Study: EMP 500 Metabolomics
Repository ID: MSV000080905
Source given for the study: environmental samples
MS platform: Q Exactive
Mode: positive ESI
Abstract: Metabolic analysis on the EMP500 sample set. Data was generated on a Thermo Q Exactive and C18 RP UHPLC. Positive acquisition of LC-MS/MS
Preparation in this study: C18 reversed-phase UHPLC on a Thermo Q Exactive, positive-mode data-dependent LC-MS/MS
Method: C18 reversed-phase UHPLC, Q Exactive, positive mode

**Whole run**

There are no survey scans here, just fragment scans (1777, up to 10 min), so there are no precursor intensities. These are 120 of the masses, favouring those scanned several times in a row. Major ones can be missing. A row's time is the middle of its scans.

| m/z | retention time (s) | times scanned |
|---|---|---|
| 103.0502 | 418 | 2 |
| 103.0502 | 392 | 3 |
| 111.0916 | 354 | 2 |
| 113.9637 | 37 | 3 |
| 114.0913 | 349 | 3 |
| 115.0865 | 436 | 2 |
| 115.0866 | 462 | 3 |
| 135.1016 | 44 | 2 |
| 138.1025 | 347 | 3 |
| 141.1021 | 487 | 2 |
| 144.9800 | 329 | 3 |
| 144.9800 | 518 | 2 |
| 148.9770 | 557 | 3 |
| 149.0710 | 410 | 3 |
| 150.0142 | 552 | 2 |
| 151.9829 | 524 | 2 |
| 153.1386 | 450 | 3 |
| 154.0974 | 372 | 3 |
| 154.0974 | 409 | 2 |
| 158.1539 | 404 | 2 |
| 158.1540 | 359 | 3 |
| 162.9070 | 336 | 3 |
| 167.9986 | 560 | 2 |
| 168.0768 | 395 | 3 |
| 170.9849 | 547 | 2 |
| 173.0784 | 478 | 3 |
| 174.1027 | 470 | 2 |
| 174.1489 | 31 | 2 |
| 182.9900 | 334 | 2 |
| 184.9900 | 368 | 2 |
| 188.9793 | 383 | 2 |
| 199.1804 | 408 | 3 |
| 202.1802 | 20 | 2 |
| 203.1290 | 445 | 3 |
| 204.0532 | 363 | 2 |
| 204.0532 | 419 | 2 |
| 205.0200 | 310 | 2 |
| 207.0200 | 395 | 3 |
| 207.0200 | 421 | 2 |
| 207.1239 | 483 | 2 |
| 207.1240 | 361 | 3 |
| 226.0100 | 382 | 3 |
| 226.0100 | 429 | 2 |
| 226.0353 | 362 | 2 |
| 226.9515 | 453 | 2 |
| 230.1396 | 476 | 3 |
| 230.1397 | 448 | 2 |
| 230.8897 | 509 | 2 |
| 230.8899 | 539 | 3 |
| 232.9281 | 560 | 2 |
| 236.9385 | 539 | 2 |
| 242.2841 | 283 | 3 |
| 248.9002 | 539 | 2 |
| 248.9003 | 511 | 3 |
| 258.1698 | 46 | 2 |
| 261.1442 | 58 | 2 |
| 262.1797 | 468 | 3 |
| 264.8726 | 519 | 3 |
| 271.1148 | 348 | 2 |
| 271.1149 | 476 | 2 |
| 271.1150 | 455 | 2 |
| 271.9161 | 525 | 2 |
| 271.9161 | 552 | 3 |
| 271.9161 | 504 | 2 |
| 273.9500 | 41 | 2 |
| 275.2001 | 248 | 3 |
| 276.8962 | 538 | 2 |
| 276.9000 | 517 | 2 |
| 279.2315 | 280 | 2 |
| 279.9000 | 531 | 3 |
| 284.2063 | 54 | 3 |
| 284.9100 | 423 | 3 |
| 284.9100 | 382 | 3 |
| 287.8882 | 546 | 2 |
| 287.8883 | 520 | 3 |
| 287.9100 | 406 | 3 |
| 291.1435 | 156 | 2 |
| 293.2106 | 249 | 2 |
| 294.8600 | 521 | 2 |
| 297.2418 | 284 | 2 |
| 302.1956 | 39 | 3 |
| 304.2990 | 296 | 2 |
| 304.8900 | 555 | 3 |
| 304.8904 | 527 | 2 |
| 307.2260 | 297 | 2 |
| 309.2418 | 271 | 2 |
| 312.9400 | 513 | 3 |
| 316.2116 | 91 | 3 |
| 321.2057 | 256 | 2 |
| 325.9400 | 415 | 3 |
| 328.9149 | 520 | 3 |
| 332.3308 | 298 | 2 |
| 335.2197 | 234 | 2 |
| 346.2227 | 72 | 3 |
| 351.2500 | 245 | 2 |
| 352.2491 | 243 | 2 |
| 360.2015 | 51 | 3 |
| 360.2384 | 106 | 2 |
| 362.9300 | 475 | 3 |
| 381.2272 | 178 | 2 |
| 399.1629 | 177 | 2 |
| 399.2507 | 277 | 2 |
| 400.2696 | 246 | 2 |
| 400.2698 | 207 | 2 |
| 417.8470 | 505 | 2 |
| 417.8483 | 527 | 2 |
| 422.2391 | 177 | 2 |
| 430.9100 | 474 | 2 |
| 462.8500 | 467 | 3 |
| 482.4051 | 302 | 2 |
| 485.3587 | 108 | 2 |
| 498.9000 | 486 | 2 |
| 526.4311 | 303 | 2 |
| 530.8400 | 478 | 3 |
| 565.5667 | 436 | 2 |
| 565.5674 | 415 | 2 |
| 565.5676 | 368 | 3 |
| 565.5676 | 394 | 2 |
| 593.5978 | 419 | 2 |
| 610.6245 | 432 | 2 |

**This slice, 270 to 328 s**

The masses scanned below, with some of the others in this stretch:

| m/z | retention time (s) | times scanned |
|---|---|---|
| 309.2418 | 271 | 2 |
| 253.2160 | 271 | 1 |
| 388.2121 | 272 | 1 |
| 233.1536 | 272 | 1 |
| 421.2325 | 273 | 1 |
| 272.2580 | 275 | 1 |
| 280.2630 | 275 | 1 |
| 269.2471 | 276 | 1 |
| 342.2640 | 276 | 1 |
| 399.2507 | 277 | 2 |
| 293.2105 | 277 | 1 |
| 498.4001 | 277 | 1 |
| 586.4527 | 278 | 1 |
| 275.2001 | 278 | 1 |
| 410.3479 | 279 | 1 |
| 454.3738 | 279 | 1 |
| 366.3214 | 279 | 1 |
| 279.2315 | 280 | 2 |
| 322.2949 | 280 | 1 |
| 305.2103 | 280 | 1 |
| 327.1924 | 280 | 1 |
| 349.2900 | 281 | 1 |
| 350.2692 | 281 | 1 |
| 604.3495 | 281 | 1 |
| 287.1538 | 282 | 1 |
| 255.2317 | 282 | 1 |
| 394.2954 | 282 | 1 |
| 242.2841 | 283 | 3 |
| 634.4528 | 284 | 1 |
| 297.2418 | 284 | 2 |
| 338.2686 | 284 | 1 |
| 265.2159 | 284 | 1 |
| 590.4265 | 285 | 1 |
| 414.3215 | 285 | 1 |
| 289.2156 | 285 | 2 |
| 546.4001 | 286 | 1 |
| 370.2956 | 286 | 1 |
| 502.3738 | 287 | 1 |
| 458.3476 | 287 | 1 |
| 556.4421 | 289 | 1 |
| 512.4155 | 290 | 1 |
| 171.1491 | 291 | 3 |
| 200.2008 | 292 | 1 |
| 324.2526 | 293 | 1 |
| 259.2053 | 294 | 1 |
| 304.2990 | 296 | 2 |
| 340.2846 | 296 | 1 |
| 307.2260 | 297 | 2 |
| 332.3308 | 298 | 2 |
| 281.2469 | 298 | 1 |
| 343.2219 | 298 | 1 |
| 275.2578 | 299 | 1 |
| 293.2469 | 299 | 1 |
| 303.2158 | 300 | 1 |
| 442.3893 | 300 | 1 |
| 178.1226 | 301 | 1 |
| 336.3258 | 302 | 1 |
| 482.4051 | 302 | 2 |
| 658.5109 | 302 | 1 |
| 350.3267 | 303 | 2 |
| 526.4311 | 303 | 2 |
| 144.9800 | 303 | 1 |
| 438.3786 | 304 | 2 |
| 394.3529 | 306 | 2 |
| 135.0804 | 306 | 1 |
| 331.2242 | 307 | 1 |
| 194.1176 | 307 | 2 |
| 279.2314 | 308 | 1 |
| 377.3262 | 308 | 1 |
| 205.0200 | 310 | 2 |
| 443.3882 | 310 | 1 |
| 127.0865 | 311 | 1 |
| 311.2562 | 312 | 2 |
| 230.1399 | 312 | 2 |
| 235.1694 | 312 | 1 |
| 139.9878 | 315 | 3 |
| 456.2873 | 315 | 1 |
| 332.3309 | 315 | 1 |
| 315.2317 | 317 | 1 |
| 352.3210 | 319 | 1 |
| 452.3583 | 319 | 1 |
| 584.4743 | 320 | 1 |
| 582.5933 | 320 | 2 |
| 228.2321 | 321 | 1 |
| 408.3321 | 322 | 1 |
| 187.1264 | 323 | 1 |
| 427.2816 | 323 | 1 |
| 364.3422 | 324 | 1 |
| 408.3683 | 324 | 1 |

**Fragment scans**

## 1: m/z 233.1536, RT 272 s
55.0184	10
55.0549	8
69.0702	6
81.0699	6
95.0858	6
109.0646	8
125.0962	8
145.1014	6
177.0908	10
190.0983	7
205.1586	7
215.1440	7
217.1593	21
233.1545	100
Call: Composition C15H21O2+; not identified further.
Annotated peaks:
- m/z 55.0184 C3H3O+ (loss of C12H18O)
- m/z 55.0549 C4H7+ (loss of C11H14O2)
- m/z 69.0702 C5H9+ (loss of C10H12O2)
- m/z 81.0699 C6H9+ (loss of C9H12O2)
- m/z 95.0858 C7H11+ (loss of C8H10O2)
- m/z 109.0646 C7H9O+ (loss of C8H12O)
- m/z 125.0962 C8H13O+ (loss of C7H8O)
- m/z 145.1014 C11H13+ (loss of C4H8O2)
- m/z 177.0908 C11H13O2+ (loss of C4H8)
- m/z 190.0983 C12H14O2+•
- m/z 205.1586 C14H21O+ (loss of CO)
- m/z 215.1440 C15H19O+ (loss of H2O)
- m/z 233.1545 C15H21O2+ (precursor)

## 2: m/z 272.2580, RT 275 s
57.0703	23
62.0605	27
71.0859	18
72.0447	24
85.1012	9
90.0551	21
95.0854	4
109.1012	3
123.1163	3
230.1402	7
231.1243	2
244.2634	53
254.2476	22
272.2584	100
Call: NAE 14:0, C16H33NO2, [M+H]+; N-acylethanolamine by its class-specific fragments.
Annotated peaks:
- m/z 57.0703 C4H9+
- m/z 62.0605 C2H8NO+
- m/z 71.0859 C5H11+
- m/z 72.0447 C3H6NO+
- m/z 85.1012 C6H13+ (loss of C10H21NO2)
- m/z 90.0551 C3H8NO2+ (loss of C13H26)
- m/z 95.0854 C7H11+
- m/z 109.1012 C8H13+
- m/z 123.1163 C9H15+
- m/z 244.2634 C15H34NO+ (loss of CO)
- m/z 254.2476 C16H32NO+ (loss of H2O)
- m/z 272.2584 C16H34NO2+ (precursor)

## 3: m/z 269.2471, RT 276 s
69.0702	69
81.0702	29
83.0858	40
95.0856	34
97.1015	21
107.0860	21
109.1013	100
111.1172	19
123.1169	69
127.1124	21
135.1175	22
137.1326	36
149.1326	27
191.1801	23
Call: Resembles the [M+H]+ spectrum of FA 16:1 (m/z 255.2319); the precursor differs by +CH2. 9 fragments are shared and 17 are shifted. So [M+H]+ of C17H32O2. Likely change: one more CH2 (methylated form or homolog). The formula is firmer than the structure.
Annotated peaks:
- m/z 69.0702 C5H9+
- m/z 81.0702 C6H9+ (loss of C11H24O2)
- m/z 83.0858 C6H11+ (loss of C11H22O2)
- m/z 95.0856 C7H11+ (loss of C10H22O2)
- m/z 97.1015 C7H13+ (loss of C10H20O2)
- m/z 107.0860 C8H11+
- m/z 109.1013 C8H13+ (loss of C9H20O2)
- m/z 111.1172 C8H15+ (loss of C9H18O2)
- m/z 123.1169 C9H15+ (loss of C8H18O2)
- m/z 127.1124 C8H15O+ (loss of C9H18O)
- m/z 135.1175 C10H15+
- m/z 137.1326 C10H17+ (loss of C7H16O2)
- m/z 191.1801 C14H23+

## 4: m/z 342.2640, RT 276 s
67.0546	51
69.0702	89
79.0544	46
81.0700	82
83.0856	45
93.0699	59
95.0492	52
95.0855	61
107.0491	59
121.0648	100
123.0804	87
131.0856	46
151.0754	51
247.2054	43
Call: Composition C19H36NO4+; not identified further.
Annotated peaks:
- m/z 67.0546 C5H7+
- m/z 69.0702 C5H9+
- m/z 79.0544 C6H7+
- m/z 81.0700 C6H9+
- m/z 83.0856 C6H11+
- m/z 93.0699 C7H9+
- m/z 95.0492 C6H7O+
- m/z 95.0855 C7H11+
- m/z 107.0491 C7H7O+
- m/z 121.0648 C8H9O+
- m/z 123.0804 C8H11O+
- m/z 131.0856 C10H11+
- m/z 151.0754 C9H11O2+
- m/z 247.2054 C17H27O+

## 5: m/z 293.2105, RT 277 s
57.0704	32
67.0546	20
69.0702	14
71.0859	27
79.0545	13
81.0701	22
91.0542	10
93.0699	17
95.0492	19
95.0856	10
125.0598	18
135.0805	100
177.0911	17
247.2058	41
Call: Composition C18H29O3+; not identified further.
Annotated peaks:
- m/z 57.0704 C4H9+
- m/z 67.0546 C5H7+
- m/z 69.0702 C5H9+
- m/z 71.0859 C5H11+
- m/z 79.0545 C6H7+
- m/z 81.0701 C6H9+
- m/z 91.0542 C7H7+
- m/z 93.0699 C7H9+
- m/z 95.0492 C6H7O+ (loss of C12H22O2)
- m/z 95.0856 C7H11+ (loss of C11H18O3)
- m/z 125.0598 C7H9O2+ (loss of C11H20O)
- m/z 135.0805 C9H11O+ (loss of C9H18O2)
- m/z 177.0911 C11H13O2+ (loss of C7H16O)
- m/z 247.2058 C17H27O+ (loss of CH2O2)

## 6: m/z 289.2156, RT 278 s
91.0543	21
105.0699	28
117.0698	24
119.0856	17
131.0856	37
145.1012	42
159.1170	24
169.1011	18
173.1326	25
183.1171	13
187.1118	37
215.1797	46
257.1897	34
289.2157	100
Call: Composition C19H29O2+; not identified further.
Annotated peaks:
- m/z 91.0543 C7H7+ (loss of C12H22O2)
- m/z 105.0699 C8H9+ (loss of C11H20O2)
- m/z 117.0698 C9H9+ (loss of C10H20O2)
- m/z 119.0856 C9H11+ (loss of C10H18O2)
- m/z 131.0856 C10H11+ (loss of C9H18O2)
- m/z 145.1012 C11H13+ (loss of C8H16O2)
- m/z 159.1170 C12H15+ (loss of C7H14O2)
- m/z 173.1326 C13H17+ (loss of C6H12O2)
- m/z 187.1118 C13H15O+ (loss of C6H14O)
- m/z 215.1797 C16H23+ (loss of C3H6O2)
- m/z 257.1897 C18H25O+ (loss of CH4O)
- m/z 289.2157 C19H29O2+ (precursor)

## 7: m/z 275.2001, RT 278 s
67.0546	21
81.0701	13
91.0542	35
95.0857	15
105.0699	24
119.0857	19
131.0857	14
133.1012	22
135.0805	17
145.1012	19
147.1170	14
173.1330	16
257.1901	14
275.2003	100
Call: Composition C18H27O2+; not identified further. Likely class: Fatty Acyls.
Annotated peaks:
- m/z 67.0546 C5H7+
- m/z 81.0701 C6H9+ (loss of C12H18O2)
- m/z 91.0542 C7H7+ (loss of C11H20O2)
- m/z 95.0857 C7H11+ (loss of C11H16O2)
- m/z 105.0699 C8H9+ (loss of C10H18O2)
- m/z 119.0857 C9H11+ (loss of C9H16O2)
- m/z 131.0857 C10H11+ (loss of C8H16O2)
- m/z 133.1012 C10H13+ (loss of C8H14O2)
- m/z 135.0805 C9H11O+ (loss of C9H16O)
- m/z 145.1012 C11H13+ (loss of C7H14O2)
- m/z 147.1170 C11H15+ (loss of C7H12O2)
- m/z 173.1330 C13H17+ (loss of C5H10O2)
- m/z 257.1901 C18H25O+ (loss of H2O)
- m/z 275.2003 C18H27O2+ (precursor)

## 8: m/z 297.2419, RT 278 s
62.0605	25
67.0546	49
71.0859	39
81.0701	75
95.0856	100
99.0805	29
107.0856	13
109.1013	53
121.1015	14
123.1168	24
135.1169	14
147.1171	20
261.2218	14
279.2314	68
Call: Composition C18H33O3+; not identified further.
Annotated peaks:
- m/z 67.0546 C5H7+
- m/z 71.0859 C5H11+
- m/z 81.0701 C6H9+
- m/z 95.0856 C7H11+
- m/z 99.0805 C6H11O+ (loss of C12H22O2)
- m/z 107.0856 C8H11+ (loss of C10H22O3)
- m/z 109.1013 C8H13+ (loss of C10H20O3)
- m/z 121.1015 C9H13+ (loss of C9H20O3)
- m/z 123.1168 C9H15+ (loss of C9H18O3)
- m/z 135.1169 C10H15+ (loss of C8H18O3)
- m/z 147.1171 C11H15+
- m/z 261.2218 C18H29O+ (loss of 2 H2O)
- m/z 279.2314 C18H31O2+ (loss of H2O)

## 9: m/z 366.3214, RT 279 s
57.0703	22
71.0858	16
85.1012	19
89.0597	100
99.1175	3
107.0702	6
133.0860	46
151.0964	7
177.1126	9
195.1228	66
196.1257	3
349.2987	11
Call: Likely formula C19H40O5 ([M+NH4]+, ion C19H44NO5+). Likely class: Organooxygen compounds.
Annotated peaks:
- m/z 57.0703 C4H9+
- m/z 71.0858 C5H11+
- m/z 85.1012 C6H13+
- m/z 107.0702 C4H11O3+
- m/z 151.0964 C6H15O4+
- m/z 195.1228 C8H19O5+ (loss of C11H25N)
Chance of each structure for C19H40O5 [M+NH4]+:
- 2-[2-[2-(2-undecoxyethoxy)ethoxy]ethoxy]ethanol, CCCCCCCCCCCOCCOCCOCCOCCO: 0.49
- not listed: 0.51

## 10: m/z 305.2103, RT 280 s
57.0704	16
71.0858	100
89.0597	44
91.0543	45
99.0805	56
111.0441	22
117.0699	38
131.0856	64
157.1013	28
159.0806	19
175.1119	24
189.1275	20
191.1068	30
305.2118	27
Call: Composition C19H29O3+; not identified further.
Annotated peaks:
- m/z 57.0704 C4H9+
- m/z 71.0858 C5H11+
- m/z 91.0543 C7H7+
- m/z 99.0805 C6H11O+
- m/z 111.0441 C6H7O2+ (loss of C13H22O)
- m/z 117.0699 C9H9+ (loss of C10H20O3)
- m/z 131.0856 C10H11+ (loss of C9H18O3)
- m/z 157.1013 C12H13+ (loss of C7H16O3)
- m/z 159.0806 C11H11O+ (loss of C8H18O2)
- m/z 175.1119 C12H15O+ (loss of C7H14O2)
- m/z 189.1275 C13H17O+ (loss of C6H12O2)
- m/z 191.1068 C12H15O2+ (loss of C7H14O)
- m/z 305.2118 C19H29O3+ (precursor)

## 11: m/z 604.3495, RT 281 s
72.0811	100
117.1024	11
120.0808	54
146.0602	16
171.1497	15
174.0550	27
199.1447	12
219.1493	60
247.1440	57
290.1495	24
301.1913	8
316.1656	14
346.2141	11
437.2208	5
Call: Tentatively Nidulanin A, C=CC(C)(C)Nc1ccccc1C(=O)CC1NC(=O)C(C(C)C)NC(=O)C(C(C)C)NC(=O)C(Cc2ccccc2)NC1=O or a related isomer (C34H45N5O5, [M+H]+). Likely class: Carboxylic acids and derivatives.
Annotated peaks:
- m/z 72.0811 C4H10N+
- m/z 117.1024 C5H13N2O+
- m/z 120.0808 C8H10N+
- m/z 146.0602 C9H8NO+
- m/z 171.1497 C9H19N2O+
- m/z 174.0550 C10H8NO2+
- m/z 199.1447 C10H19N2O2+
- m/z 219.1493 C13H19N2O+
- m/z 247.1440 C14H19N2O2+
- m/z 290.1495 C15H20N3O3+
- m/z 301.1913 C18H25N2O2+
- m/z 316.1656 C17H22N3O3+

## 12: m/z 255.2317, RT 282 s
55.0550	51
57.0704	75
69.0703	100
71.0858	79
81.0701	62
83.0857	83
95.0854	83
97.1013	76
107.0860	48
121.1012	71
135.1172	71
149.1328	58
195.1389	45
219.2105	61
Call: Composition C16H31O2+; not identified further. Likely class: Fatty Acyls.
Annotated peaks:
- m/z 55.0550 C4H7+
- m/z 57.0704 C4H9+ (loss of C12H22O2)
- m/z 69.0703 C5H9+ (loss of C11H22O2)
- m/z 71.0858 C5H11+ (loss of C11H20O2)
- m/z 81.0701 C6H9+ (loss of C10H22O2)
- m/z 83.0857 C6H11+ (loss of C10H20O2)
- m/z 95.0854 C7H11+ (loss of C9H20O2)
- m/z 97.1013 C7H13+ (loss of C9H18O2)
- m/z 107.0860 C8H11+
- m/z 121.1012 C9H13+
- m/z 135.1172 C10H15+
- m/z 219.2105 C16H27+ (loss of 2 H2O)

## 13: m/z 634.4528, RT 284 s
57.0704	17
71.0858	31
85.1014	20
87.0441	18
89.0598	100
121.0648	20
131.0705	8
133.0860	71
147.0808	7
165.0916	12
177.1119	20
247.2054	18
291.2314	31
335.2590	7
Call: C33H60O10, seen as [M+NH4]+. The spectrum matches Nonoxynol-9, CCCCCCCCCc1ccc(OCCOCCOCCOCCOCCOCCOCCOCCOCCO)cc1 (MSI level 2). Class: Phenol ethers.
Annotated peaks:
- m/z 57.0704 C4H9+ (*CCCC)
- m/z 71.0858 C5H11+ (*CCCCC)
- m/z 85.1014 C6H13+ (*CCCCCC)
- m/z 87.0441 C4H7O2+
- m/z 89.0598 C4H9O2+ (*CCOCCO)
- m/z 121.0648 C8H9O+
- m/z 131.0705 C6H11O3+
- m/z 133.0860 C6H13O3+ (*CCOCCOCCO)
- m/z 147.0808 C10H11O+
- m/z 165.0916 C10H13O2+
- m/z 177.1119 C8H17O4+ (*CCOCCOCCOCCO)
- m/z 247.2054 C17H27O+ (*CCOc1ccc(CCCCCCCCC)cc1)
- m/z 291.2314 C19H31O2+ (*CCOCCOc1ccc(CCCCCCCCC)cc1)
- m/z 335.2590 C21H35O3+ (*CCOCCOCCOc1ccc(CCCCCCCCC)cc1)

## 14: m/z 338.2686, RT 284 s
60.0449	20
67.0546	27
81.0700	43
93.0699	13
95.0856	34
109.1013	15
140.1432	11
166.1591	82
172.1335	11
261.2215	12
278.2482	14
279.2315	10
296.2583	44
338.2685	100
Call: Composition C20H36NO3+; not identified further.
Annotated peaks:
- m/z 60.0449 C2H6NO+
- m/z 67.0546 C5H7+
- m/z 81.0700 C6H9+
- m/z 93.0699 C7H9+
- m/z 95.0856 C7H11+
- m/z 109.1013 C8H13+
- m/z 140.1432 C9H18N+ (loss of C11H18O3)
- m/z 166.1591 C11H20N+ (loss of C9H16O3)
- m/z 172.1335 C9H18NO2+ (loss of C11H18O)
- m/z 261.2215 C18H29O+ (loss of C2H7NO2)
- m/z 278.2482 C18H32NO+ (loss of C2H4O2)
- m/z 279.2315 C18H31O2+ (loss of C2H5NO)
- m/z 296.2583 C18H34NO2+ (loss of C2H2O)
- m/z 338.2685 C20H36NO3+ (precursor)

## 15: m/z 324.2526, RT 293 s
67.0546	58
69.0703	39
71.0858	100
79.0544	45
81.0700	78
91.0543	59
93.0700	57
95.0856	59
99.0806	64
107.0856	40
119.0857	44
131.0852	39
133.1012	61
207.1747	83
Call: Composition C19H34NO3+; not identified further.
Annotated peaks:
- m/z 67.0546 C5H7+
- m/z 69.0703 C5H9+
- m/z 71.0858 C5H11+
- m/z 79.0544 C6H7+
- m/z 81.0700 C6H9+
- m/z 91.0543 C7H7+
- m/z 93.0700 C7H9+
- m/z 95.0856 C7H11+
- m/z 99.0806 C6H11O+
- m/z 107.0856 C8H11+
- m/z 119.0857 C9H11+
- m/z 131.0852 C10H11+
- m/z 133.1012 C10H13+ (loss of C9H21NO3)
- m/z 207.1747 C14H23O+ (loss of C5H11NO2)

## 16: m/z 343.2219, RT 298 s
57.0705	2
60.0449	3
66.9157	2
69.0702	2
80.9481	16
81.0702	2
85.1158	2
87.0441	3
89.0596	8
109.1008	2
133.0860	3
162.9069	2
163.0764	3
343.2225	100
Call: Ion formula probably C20H32NaO3+. A better scan would help confirm this.
Annotated peaks:
- m/z 57.0705 C4H9+
- m/z 69.0702 C5H9+
- m/z 81.0702 C6H9+
- m/z 87.0441 C4H7O2+
- m/z 109.1008 C8H13+
- m/z 163.0764 C10H11O2+ (loss of C10H21NaO)
- m/z 343.2225 C20H32NaO3+ (precursor)

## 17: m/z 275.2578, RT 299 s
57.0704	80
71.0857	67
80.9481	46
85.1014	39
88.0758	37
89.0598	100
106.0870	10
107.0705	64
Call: Tentatively 2-(2-dodecoxyethoxy)ethanol, CCCCCCCCCCCCOCCOCCO or a related isomer (C16H34O3, [M+H]+). Likely class: Organooxygen compounds.
Annotated peaks:
- m/z 57.0704 C4H9+
- m/z 71.0857 C5H11+
- m/z 85.1014 C6H13+ (loss of C10H22O3)
- m/z 107.0705 C4H11O3+ (loss of C12H24)

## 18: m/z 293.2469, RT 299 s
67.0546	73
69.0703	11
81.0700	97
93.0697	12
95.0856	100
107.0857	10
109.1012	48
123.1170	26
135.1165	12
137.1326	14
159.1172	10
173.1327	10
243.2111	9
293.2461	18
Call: Tentatively the lipid FA 18:3 methyl ester (C19H32O2, [M+H]+).
Annotated peaks:
- m/z 67.0546 C5H7+
- m/z 69.0703 C5H9+
- m/z 81.0700 C6H9+
- m/z 93.0697 C7H9+
- m/z 95.0856 C7H11+ (loss of C12H22O2)
- m/z 107.0857 C8H11+ (loss of C11H22O2)
- m/z 109.1012 C8H13+ (loss of C11H20O2)
- m/z 123.1170 C9H15+ (loss of C10H18O2)
- m/z 135.1165 C10H15+ (loss of C9H18O2)
- m/z 137.1326 C10H17+ (loss of C9H16O2)
- m/z 159.1172 C12H15+
- m/z 243.2111 C18H27+
- m/z 293.2461 C19H33O2+ (precursor)

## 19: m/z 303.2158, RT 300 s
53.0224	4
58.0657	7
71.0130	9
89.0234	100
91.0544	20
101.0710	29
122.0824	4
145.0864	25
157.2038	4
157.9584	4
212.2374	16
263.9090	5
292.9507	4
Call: Ion formula probably C16H31O5+. This ion alone may not settle the call.
Annotated peaks:
- m/z 71.0130 C3H3O2+
- m/z 89.0234 C3H5O3+
- m/z 91.0544 C7H7+
- m/z 145.0864 C7H13O3+ (loss of C9H18O2)

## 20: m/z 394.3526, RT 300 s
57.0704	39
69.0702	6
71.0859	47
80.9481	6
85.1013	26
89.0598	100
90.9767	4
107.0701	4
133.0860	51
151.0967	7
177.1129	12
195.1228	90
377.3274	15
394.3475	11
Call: Likely formula C21H44O5 ([M+NH4]+, ion C21H48NO5+). Likely class: Organooxygen compounds.
Annotated peaks:
- m/z 57.0704 C4H9+
- m/z 69.0702 C5H9+
- m/z 71.0859 C5H11+
- m/z 85.1013 C6H13+
- m/z 107.0701 C4H11O3+
- m/z 151.0967 C6H15O4+
- m/z 195.1228 C8H19O5+ (loss of C13H29N)
- m/z 377.3274 C21H45O5+ (loss of NH3)

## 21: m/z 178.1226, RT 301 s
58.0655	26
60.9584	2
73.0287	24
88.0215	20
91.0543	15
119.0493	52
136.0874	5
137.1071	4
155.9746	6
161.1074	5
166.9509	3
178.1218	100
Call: Composition C11H16NO+; not identified further.
Annotated peaks:
- m/z 58.0655 C3H8N+ (loss of C8H8O)
- m/z 91.0543 C7H7+ (loss of C4H9NO)
- m/z 119.0493 C8H7O+ (loss of C3H9N)
- m/z 178.1218 C11H16NO+ (precursor)
Chance of each structure for C11H16NO [M]+:
- trimethyl(phenacyl)azanium, C[N+](C)(C)CC(=O)c1ccccc1: 0.40
- (2-formylphenyl)methyl-trimethylazanium, C[N+](C)(C)Cc1ccccc1C=O: 0.14
- (3-formylphenyl)methyl-trimethylazanium, C[N+](C)(C)Cc1cccc(C=O)c1: 0.10
- (4-formylphenyl)methyl-trimethylazanium, C[N+](C)(C)Cc1ccc(C=O)cc1: 0.03
- not listed: 0.33

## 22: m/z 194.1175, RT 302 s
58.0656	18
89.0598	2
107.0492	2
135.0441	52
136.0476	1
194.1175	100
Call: Likely formula C11H16NO2 ([M]+, ion C11H16NO2+).
Annotated peaks:
- m/z 58.0656 C3H8N+ (loss of C8H8O2)
- m/z 135.0441 C8H7O2+ (loss of C3H9N)
- m/z 194.1175 C11H16NO2+ (precursor)
Chance of each structure for C11H16NO2 [M]+:
- (4-carboxyphenyl)methyl-trimethylazanium, C[N+](C)(C)Cc1ccc(C(=O)O)cc1: 0.57
- (3-carboxyphenyl)methyl-trimethylazanium, C[N+](C)(C)Cc1cccc(C(=O)O)c1: 0.06
- not listed: 0.37

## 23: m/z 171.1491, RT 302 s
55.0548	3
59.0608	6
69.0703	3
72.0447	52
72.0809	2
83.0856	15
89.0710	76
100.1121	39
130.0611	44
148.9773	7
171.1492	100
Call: Likely formula C9H18N2O ([M+H]+, ion C9H19N2O+).
Annotated peaks:
- m/z 59.0608 C2H7N2+ (loss of C7H12O)
- m/z 72.0447 C3H6NO+ (loss of C6H13N)
- m/z 83.0856 C6H11+ (loss of C3H8N2O)
- m/z 89.0710 C3H9N2O+ (loss of C6H10)
- m/z 100.1121 C6H14N+ (loss of C3H5NO)
- m/z 171.1492 C9H19N2O+ (precursor)

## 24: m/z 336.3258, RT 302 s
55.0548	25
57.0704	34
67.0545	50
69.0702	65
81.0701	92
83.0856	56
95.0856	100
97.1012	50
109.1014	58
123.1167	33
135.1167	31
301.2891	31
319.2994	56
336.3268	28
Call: Tentatively the lipid FA 22:2 amide (C22H41NO, [M+H]+).
Annotated peaks:
- m/z 55.0548 C4H7+
- m/z 57.0704 C4H9+
- m/z 67.0545 C5H7+
- m/z 69.0702 C5H9+
- m/z 81.0701 C6H9+
- m/z 83.0856 C6H11+
- m/z 95.0856 C7H11+
- m/z 97.1012 C7H13+
- m/z 109.1014 C8H13+
- m/z 123.1167 C9H15+
- m/z 135.1167 C10H15+
- m/z 301.2891 C22H37+ (loss of H2O + NH3)
- m/z 319.2994 C22H39O+ (loss of NH3)
- m/z 336.3268 C22H42NO+ (precursor)

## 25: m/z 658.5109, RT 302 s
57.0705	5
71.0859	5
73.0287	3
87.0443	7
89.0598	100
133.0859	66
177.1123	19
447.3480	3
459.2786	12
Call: Likely formula C33H68O11 ([M+NH4]+, ion C33H72NO11+). Likely class: Organooxygen compounds.
Annotated peaks:
- m/z 57.0705 C4H9+
- m/z 71.0859 C5H11+
- m/z 87.0443 C4H7O2+
- m/z 89.0598 C4H9O2+
- m/z 133.0859 C6H13O3+
- m/z 177.1123 C8H17O4+
- m/z 459.2786 C20H43O11+ (loss of C13H29N)
Chance of each structure for C33H68O11 [M+NH4]+:
- C13-Alcohol-10-ethoxylate, CCCCCCCCCCCCCOCCOCCOCCOCCOCCOCCOCCOCCOCCOCCO: 0.23
- CCCCCCCCCCCC(C)OCCOCCOCCOCCOCCOCCOCCOCCOCCOCCO: 0.20
- CC(C)CCCCCCCCCCOCCOCCOCCOCCOCCOCCOCCOCCOCCOCCO: 0.05
- not listed: 0.52

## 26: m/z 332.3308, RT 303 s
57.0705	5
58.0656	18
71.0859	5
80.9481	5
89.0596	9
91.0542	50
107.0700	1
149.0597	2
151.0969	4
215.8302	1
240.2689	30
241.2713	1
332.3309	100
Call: Benzyl-dimethyl-tetradecylammonium, CCCCCCCCCCCCCC[N+](C)(C)Cc1ccccc1 or a close isomer (C23H42N, [M]+). Likely class: Benzene and substituted derivatives.
Annotated peaks:
- m/z 57.0705 C4H9+
- m/z 58.0656 C3H8N+
- m/z 71.0859 C5H11+
- m/z 91.0542 C7H7+
- m/z 240.2689 C16H34N+ (loss of C7H8)
- m/z 332.3309 C23H42N+ (precursor)

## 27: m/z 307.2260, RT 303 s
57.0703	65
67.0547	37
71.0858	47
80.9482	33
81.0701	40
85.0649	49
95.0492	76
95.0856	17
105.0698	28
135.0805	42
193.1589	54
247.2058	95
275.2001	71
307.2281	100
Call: Composition C19H31O3+; not identified further.
Annotated peaks:
- m/z 57.0703 C4H9+
- m/z 67.0547 C5H7+
- m/z 71.0858 C5H11+
- m/z 81.0701 C6H9+
- m/z 85.0649 C5H9O+
- m/z 95.0492 C6H7O+
- m/z 95.0856 C7H11+
- m/z 105.0698 C8H9+
- m/z 135.0805 C9H11O+ (loss of C10H20O2)
- m/z 193.1589 C13H21O+ (loss of C6H10O2)
- m/z 247.2058 C17H27O+ (loss of C2H4O2)
- m/z 275.2001 C18H27O2+ (loss of CH4O)
- m/z 307.2281 C19H31O3+ (precursor)
Chance of each structure for C19H30O3 [M+H]+:
- CCCCCCCCc1ccc(C=CCCCC(=O)OC)o1 (in silico): 0.13
- not listed: 0.87

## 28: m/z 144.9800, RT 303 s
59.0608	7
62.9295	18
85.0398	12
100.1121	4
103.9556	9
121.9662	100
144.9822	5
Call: Likely inorganic or metal-containing ion. A better scan would help confirm this.

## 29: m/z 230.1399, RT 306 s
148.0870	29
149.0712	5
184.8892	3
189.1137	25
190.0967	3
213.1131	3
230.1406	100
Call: Composition C12H16N5+; not identified further.
Annotated peaks:
- m/z 148.0870 C8H10N3+ (loss of C4H6N2)
- m/z 189.1137 C10H13N4+ (loss of C2H3N)
- m/z 213.1131 C12H13N4+ (loss of NH3)
- m/z 230.1406 C12H16N5+ (precursor)

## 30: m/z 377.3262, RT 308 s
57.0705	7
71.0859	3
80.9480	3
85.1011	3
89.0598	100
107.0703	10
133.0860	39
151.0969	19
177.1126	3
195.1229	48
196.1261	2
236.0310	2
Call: Appears at about the same time as scan 20, and the two masses fit one molecule, C21H44O5, as [M+NH4]+ there and [M+H]+ here. Tentatively 2-[2-[2-(2-tridecoxyethoxy)ethoxy]ethoxy]ethanol, CCCCCCCCCCCCCOCCOCCOCCOCCO or a related isomer (C21H44O5, [M+H]+). Likely class: Organooxygen compounds.
Annotated peaks:
- m/z 57.0705 C4H9+
- m/z 107.0703 C4H11O3+
- m/z 151.0969 C6H15O4+
- m/z 195.1229 C8H19O5+ (loss of C13H26)

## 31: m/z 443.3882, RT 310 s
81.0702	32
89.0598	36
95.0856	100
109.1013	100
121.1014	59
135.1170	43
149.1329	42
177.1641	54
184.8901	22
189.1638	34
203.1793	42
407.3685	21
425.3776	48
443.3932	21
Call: Likely formula C30H50O2 ([M+H]+, ion C30H51O2+). Likely class: Prenol lipids.
Annotated peaks:
- m/z 81.0702 C6H9+
- m/z 95.0856 C7H11+
- m/z 109.1013 C8H13+
- m/z 121.1014 C9H13+
- m/z 135.1170 C10H15+
- m/z 149.1329 C11H17+
- m/z 177.1641 C13H21+
- m/z 189.1638 C14H21+
- m/z 203.1793 C15H23+
- m/z 407.3685 C30H47+ (loss of 2 H2O)
- m/z 425.3776 C30H49O+ (loss of H2O)
- m/z 443.3932 C30H51O2+ (precursor)
Chance of each structure for C30H50O2 [M+H]+:
- 3-epi-glochidiol, C=C(C)C1CCC2(C)CCC3(C)C(CCC4C5(C)C(O)CC(O)C(C)(C)C5CCC43C)C12: 0.07
- Allobetulin, CC1(C)CCC23CCC4(C)C(CCC5C6(C)CCC(O)C(C)(C)C6CCC54C)C2C1OC3: 0.06
- Betulin, C=C(C)C1CCC2(CO)CCC3(C)C(CCC4C5(C)CCC(O)C(C)(C)C5CCC43C)C12: 0.06
- 22-Hydroxy-1-hopanone, CC(C)(O)C1CCC2(C)C1CCC1(C)C2CCC2C3(C)C(=O)CCC(C)(C)C3CCC21C: 0.04
- Lup-20(29)-ene-2alpha,3beta-diol, C=C(C)C1CCC2(C)CCC3(C)C(CCC4C5(C)CC(O)C(O)C(C)(C)C5CCC43C)C12: 0.04
- not listed: 0.73

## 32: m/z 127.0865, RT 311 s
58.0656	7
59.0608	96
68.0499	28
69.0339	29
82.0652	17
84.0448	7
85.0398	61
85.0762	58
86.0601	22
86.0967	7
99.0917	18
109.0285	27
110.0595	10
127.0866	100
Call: Composition C6H11N2O+; not identified further.
Annotated peaks:
- m/z 58.0656 C3H8N+ (loss of C3H3NO)
- m/z 59.0608 C2H7N2+ (loss of C4H4O)
- m/z 68.0499 C4H6N+ (loss of C2H5NO)
- m/z 69.0339 C4H5O+ (loss of C2H6N2)
- m/z 82.0652 C5H8N+ (loss of CH3NO)
- m/z 84.0448 C4H6NO+ (loss of C2H5N)
- m/z 85.0398 C3H5N2O+ (loss of C3H6)
- m/z 85.0762 C4H9N2+ (loss of C2H2O)
- m/z 86.0601 C4H8NO+ (loss of C2H3N)
- m/z 99.0917 C5H11N2+ (loss of CO)
- m/z 110.0595 C6H8NO+ (loss of NH3)
- m/z 127.0866 C6H11N2O+ (precursor)

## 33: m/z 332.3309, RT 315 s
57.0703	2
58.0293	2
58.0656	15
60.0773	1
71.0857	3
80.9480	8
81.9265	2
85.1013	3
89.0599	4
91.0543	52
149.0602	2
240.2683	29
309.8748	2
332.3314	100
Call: Benzyl-dimethyl-tetradecylammonium, CCCCCCCCCCCCCC[N+](C)(C)Cc1ccccc1 or a close isomer (C23H42N, [M]+). Likely class: Benzene and substituted derivatives.
Annotated peaks:
- m/z 58.0656 C3H8N+
- m/z 71.0857 C5H11+
- m/z 85.1013 C6H13+
- m/z 91.0543 C7H7+
- m/z 240.2683 C16H34N+ (loss of C7H8)
- m/z 332.3314 C23H42N+ (precursor)

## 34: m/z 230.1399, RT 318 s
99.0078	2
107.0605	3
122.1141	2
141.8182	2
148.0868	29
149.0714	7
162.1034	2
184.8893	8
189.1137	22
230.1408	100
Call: Composition C12H16N5+; not identified further.
Annotated peaks:
- m/z 107.0605 C6H7N2+ (loss of C6H9N3)
- m/z 148.0868 C8H10N3+ (loss of C4H6N2)
- m/z 162.1034 C9H12N3+ (loss of C3H4N2)
- m/z 189.1137 C10H13N4+ (loss of C2H3N)
- m/z 230.1408 C12H16N5+ (precursor)

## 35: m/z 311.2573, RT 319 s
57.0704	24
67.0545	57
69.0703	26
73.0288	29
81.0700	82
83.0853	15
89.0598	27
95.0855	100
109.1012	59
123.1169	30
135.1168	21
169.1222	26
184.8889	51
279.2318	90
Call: Composition C19H35O3+; not identified further. Likely class: Fatty Acyls.
Annotated peaks:
- m/z 57.0704 C4H9+
- m/z 67.0545 C5H7+
- m/z 69.0703 C5H9+
- m/z 73.0288 C3H5O2+
- m/z 81.0700 C6H9+
- m/z 83.0853 C6H11+
- m/z 95.0855 C7H11+
- m/z 109.1012 C8H13+
- m/z 123.1169 C9H15+ (loss of C10H20O3)
- m/z 135.1168 C10H15+ (loss of C9H20O3)
- m/z 169.1222 C10H17O2+ (loss of C9H18O)
- m/z 279.2318 C18H31O2+ (loss of CH4O)

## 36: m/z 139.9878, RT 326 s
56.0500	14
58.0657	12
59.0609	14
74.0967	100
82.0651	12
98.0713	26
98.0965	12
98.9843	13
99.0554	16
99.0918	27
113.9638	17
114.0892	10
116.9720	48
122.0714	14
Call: Likely inorganic or metal-containing ion. A better scan would help confirm this.

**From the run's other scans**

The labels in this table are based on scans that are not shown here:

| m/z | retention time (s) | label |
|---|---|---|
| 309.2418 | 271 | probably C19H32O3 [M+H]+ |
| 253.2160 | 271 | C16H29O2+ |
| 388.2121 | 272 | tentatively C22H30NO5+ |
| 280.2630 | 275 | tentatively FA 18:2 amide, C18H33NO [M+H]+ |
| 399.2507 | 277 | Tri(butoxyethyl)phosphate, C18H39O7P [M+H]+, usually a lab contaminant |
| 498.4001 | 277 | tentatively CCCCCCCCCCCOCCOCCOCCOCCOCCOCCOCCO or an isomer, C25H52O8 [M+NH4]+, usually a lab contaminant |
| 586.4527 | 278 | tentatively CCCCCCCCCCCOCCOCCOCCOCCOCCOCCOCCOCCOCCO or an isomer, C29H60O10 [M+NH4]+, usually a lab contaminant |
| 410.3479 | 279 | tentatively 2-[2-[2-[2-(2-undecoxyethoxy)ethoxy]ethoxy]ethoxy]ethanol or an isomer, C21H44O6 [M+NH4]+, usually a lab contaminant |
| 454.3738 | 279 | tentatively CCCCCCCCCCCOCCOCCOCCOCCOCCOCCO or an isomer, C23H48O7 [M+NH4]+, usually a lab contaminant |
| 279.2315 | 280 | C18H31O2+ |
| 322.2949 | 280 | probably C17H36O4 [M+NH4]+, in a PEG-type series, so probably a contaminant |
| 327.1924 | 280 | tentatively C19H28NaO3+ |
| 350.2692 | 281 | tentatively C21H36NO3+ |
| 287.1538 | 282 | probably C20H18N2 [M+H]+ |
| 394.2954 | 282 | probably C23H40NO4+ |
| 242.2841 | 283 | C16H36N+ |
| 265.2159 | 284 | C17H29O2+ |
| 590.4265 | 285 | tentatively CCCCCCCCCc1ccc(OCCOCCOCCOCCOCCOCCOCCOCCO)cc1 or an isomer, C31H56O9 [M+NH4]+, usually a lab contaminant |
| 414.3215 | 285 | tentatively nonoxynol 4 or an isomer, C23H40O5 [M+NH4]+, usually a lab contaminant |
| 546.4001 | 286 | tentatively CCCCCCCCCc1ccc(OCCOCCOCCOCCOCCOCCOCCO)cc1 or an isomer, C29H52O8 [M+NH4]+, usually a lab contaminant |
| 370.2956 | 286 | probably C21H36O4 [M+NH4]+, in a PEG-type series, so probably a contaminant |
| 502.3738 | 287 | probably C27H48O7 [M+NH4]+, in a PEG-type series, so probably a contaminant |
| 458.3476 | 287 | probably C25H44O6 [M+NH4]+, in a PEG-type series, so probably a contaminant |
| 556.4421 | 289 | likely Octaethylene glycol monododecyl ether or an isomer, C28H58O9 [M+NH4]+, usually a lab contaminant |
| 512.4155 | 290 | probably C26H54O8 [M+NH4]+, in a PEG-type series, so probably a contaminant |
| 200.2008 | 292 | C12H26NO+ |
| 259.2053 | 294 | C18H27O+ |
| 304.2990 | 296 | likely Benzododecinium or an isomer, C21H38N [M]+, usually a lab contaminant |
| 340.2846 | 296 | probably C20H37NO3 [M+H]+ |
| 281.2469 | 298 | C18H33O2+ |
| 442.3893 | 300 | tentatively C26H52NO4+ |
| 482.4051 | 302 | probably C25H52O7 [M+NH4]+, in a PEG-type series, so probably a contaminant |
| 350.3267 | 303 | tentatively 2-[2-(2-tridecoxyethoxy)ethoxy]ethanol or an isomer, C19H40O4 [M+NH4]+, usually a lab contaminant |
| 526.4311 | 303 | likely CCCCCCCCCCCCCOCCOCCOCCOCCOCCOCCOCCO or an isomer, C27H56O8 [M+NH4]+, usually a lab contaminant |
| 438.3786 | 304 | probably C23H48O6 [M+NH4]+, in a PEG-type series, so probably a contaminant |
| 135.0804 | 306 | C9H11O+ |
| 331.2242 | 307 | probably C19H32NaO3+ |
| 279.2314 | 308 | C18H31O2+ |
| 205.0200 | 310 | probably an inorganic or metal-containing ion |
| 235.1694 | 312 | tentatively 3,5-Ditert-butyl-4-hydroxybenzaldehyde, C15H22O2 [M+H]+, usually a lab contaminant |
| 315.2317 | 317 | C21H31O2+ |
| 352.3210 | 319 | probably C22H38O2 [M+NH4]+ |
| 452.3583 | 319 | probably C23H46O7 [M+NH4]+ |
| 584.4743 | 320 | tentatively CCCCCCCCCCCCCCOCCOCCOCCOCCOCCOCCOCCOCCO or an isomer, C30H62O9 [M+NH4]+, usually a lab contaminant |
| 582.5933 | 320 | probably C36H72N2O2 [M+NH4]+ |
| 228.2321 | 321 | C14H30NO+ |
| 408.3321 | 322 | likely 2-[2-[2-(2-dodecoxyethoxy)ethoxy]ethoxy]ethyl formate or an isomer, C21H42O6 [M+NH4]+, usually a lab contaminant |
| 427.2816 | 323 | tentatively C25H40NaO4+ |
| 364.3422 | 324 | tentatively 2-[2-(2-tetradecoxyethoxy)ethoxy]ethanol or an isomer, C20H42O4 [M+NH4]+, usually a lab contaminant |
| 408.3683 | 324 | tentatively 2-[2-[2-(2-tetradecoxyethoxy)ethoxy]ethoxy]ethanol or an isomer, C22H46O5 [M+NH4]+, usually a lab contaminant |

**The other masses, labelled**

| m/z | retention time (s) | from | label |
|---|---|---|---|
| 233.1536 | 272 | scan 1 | C15H21O2+ |
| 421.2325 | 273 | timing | probably [M+Na]+ of the molecule that gives 399.2507 (Tri(butoxyethyl)phosphate), usually a lab contaminant |
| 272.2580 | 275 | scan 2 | NAE 14:0, C16H33NO2 [M+H]+ |
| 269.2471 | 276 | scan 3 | probably C17H32O2 [M+H]+ |
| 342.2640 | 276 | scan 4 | C19H36NO4+ |
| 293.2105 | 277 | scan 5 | C18H29O3+ |
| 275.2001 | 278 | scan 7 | C18H27O2+ |
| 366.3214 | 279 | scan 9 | probably C19H40O5 [M+NH4]+, in a PEG-type series, so probably a contaminant |
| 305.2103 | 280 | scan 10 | C19H29O3+ |
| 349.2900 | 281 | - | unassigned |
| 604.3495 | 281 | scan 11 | tentatively Nidulanin A or an isomer, C34H45N5O5 [M+H]+ |
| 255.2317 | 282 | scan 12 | C16H31O2+ |
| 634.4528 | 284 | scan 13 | putatively Nonoxynol-9, C33H60O10 [M+NH4]+, usually a lab contaminant |
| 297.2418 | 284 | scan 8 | C18H33O3+ |
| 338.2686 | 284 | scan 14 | C20H36NO3+ |
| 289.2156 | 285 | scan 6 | C19H29O2+ |
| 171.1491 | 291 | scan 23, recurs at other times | probably C9H18N2O [M+H]+ (perhaps background, or a peak's tail) |
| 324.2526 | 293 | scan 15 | C19H34NO3+ |
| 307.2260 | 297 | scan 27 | C19H31O3+ |
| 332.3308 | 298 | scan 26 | Benzyl-dimethyl-tetradecylammonium or an isomer, C23H42N [M]+, usually a lab contaminant |
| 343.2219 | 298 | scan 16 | tentatively C20H32NaO3+ |
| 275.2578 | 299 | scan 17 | tentatively 2-(2-dodecoxyethoxy)ethanol or an isomer, C16H34O3 [M+H]+, usually a lab contaminant |
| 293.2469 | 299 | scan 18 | tentatively FA 18:3 methyl ester, C19H32O2 [M+H]+ |
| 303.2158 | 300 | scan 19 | tentatively C16H31O5+ |
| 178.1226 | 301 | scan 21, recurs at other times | C11H16NO+ (perhaps background, or a peak's tail) |
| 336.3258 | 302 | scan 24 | tentatively FA 22:2 amide, C22H41NO [M+H]+, usually a lab contaminant |
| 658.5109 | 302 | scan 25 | probably C33H68O11 [M+NH4]+ |
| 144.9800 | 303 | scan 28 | probably an inorganic or metal-containing ion |
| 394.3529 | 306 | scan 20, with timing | probably [M+NH4]+ of the molecule that gives 377.3262 (C21H44O5), usually a lab contaminant |
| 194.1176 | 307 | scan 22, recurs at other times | probably C11H16NO2 [M]+ (perhaps background, or a peak's tail) |
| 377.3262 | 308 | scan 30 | tentatively 2-[2-[2-(2-tridecoxyethoxy)ethoxy]ethoxy]ethanol or an isomer, C21H44O5 [M+H]+, usually a lab contaminant |
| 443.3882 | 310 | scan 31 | probably C30H50O2 [M+H]+ |
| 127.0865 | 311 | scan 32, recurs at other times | C6H11N2O+ (perhaps background, or a peak's tail) |
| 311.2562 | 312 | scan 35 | C19H35O3+ |
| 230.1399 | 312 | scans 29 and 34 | C12H16N5+ |
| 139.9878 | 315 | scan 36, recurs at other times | probably an inorganic or metal-containing ion (perhaps background, or a peak's tail) |
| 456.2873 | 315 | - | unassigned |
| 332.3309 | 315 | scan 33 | Benzyl-dimethyl-tetradecylammonium or an isomer, C23H42N [M]+, usually a lab contaminant |
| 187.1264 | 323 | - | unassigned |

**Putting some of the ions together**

- At 277 s, 2 masses probably come from one molecule, Tri(butoxyethyl)phosphate (C18H39O7P), usually a lab contaminant: 399.2507 [M+H]+ and 421.2325 [M+Na]+.
- At 308 s, 2 masses probably come from one molecule, tentatively 2-[2-[2-(2-tridecoxyethoxy)ethoxy]ethoxy]ethanol or an isomer (C21H44O5), usually a lab contaminant: 377.3262 [M+H]+ and 394.3529 [M+NH4]+.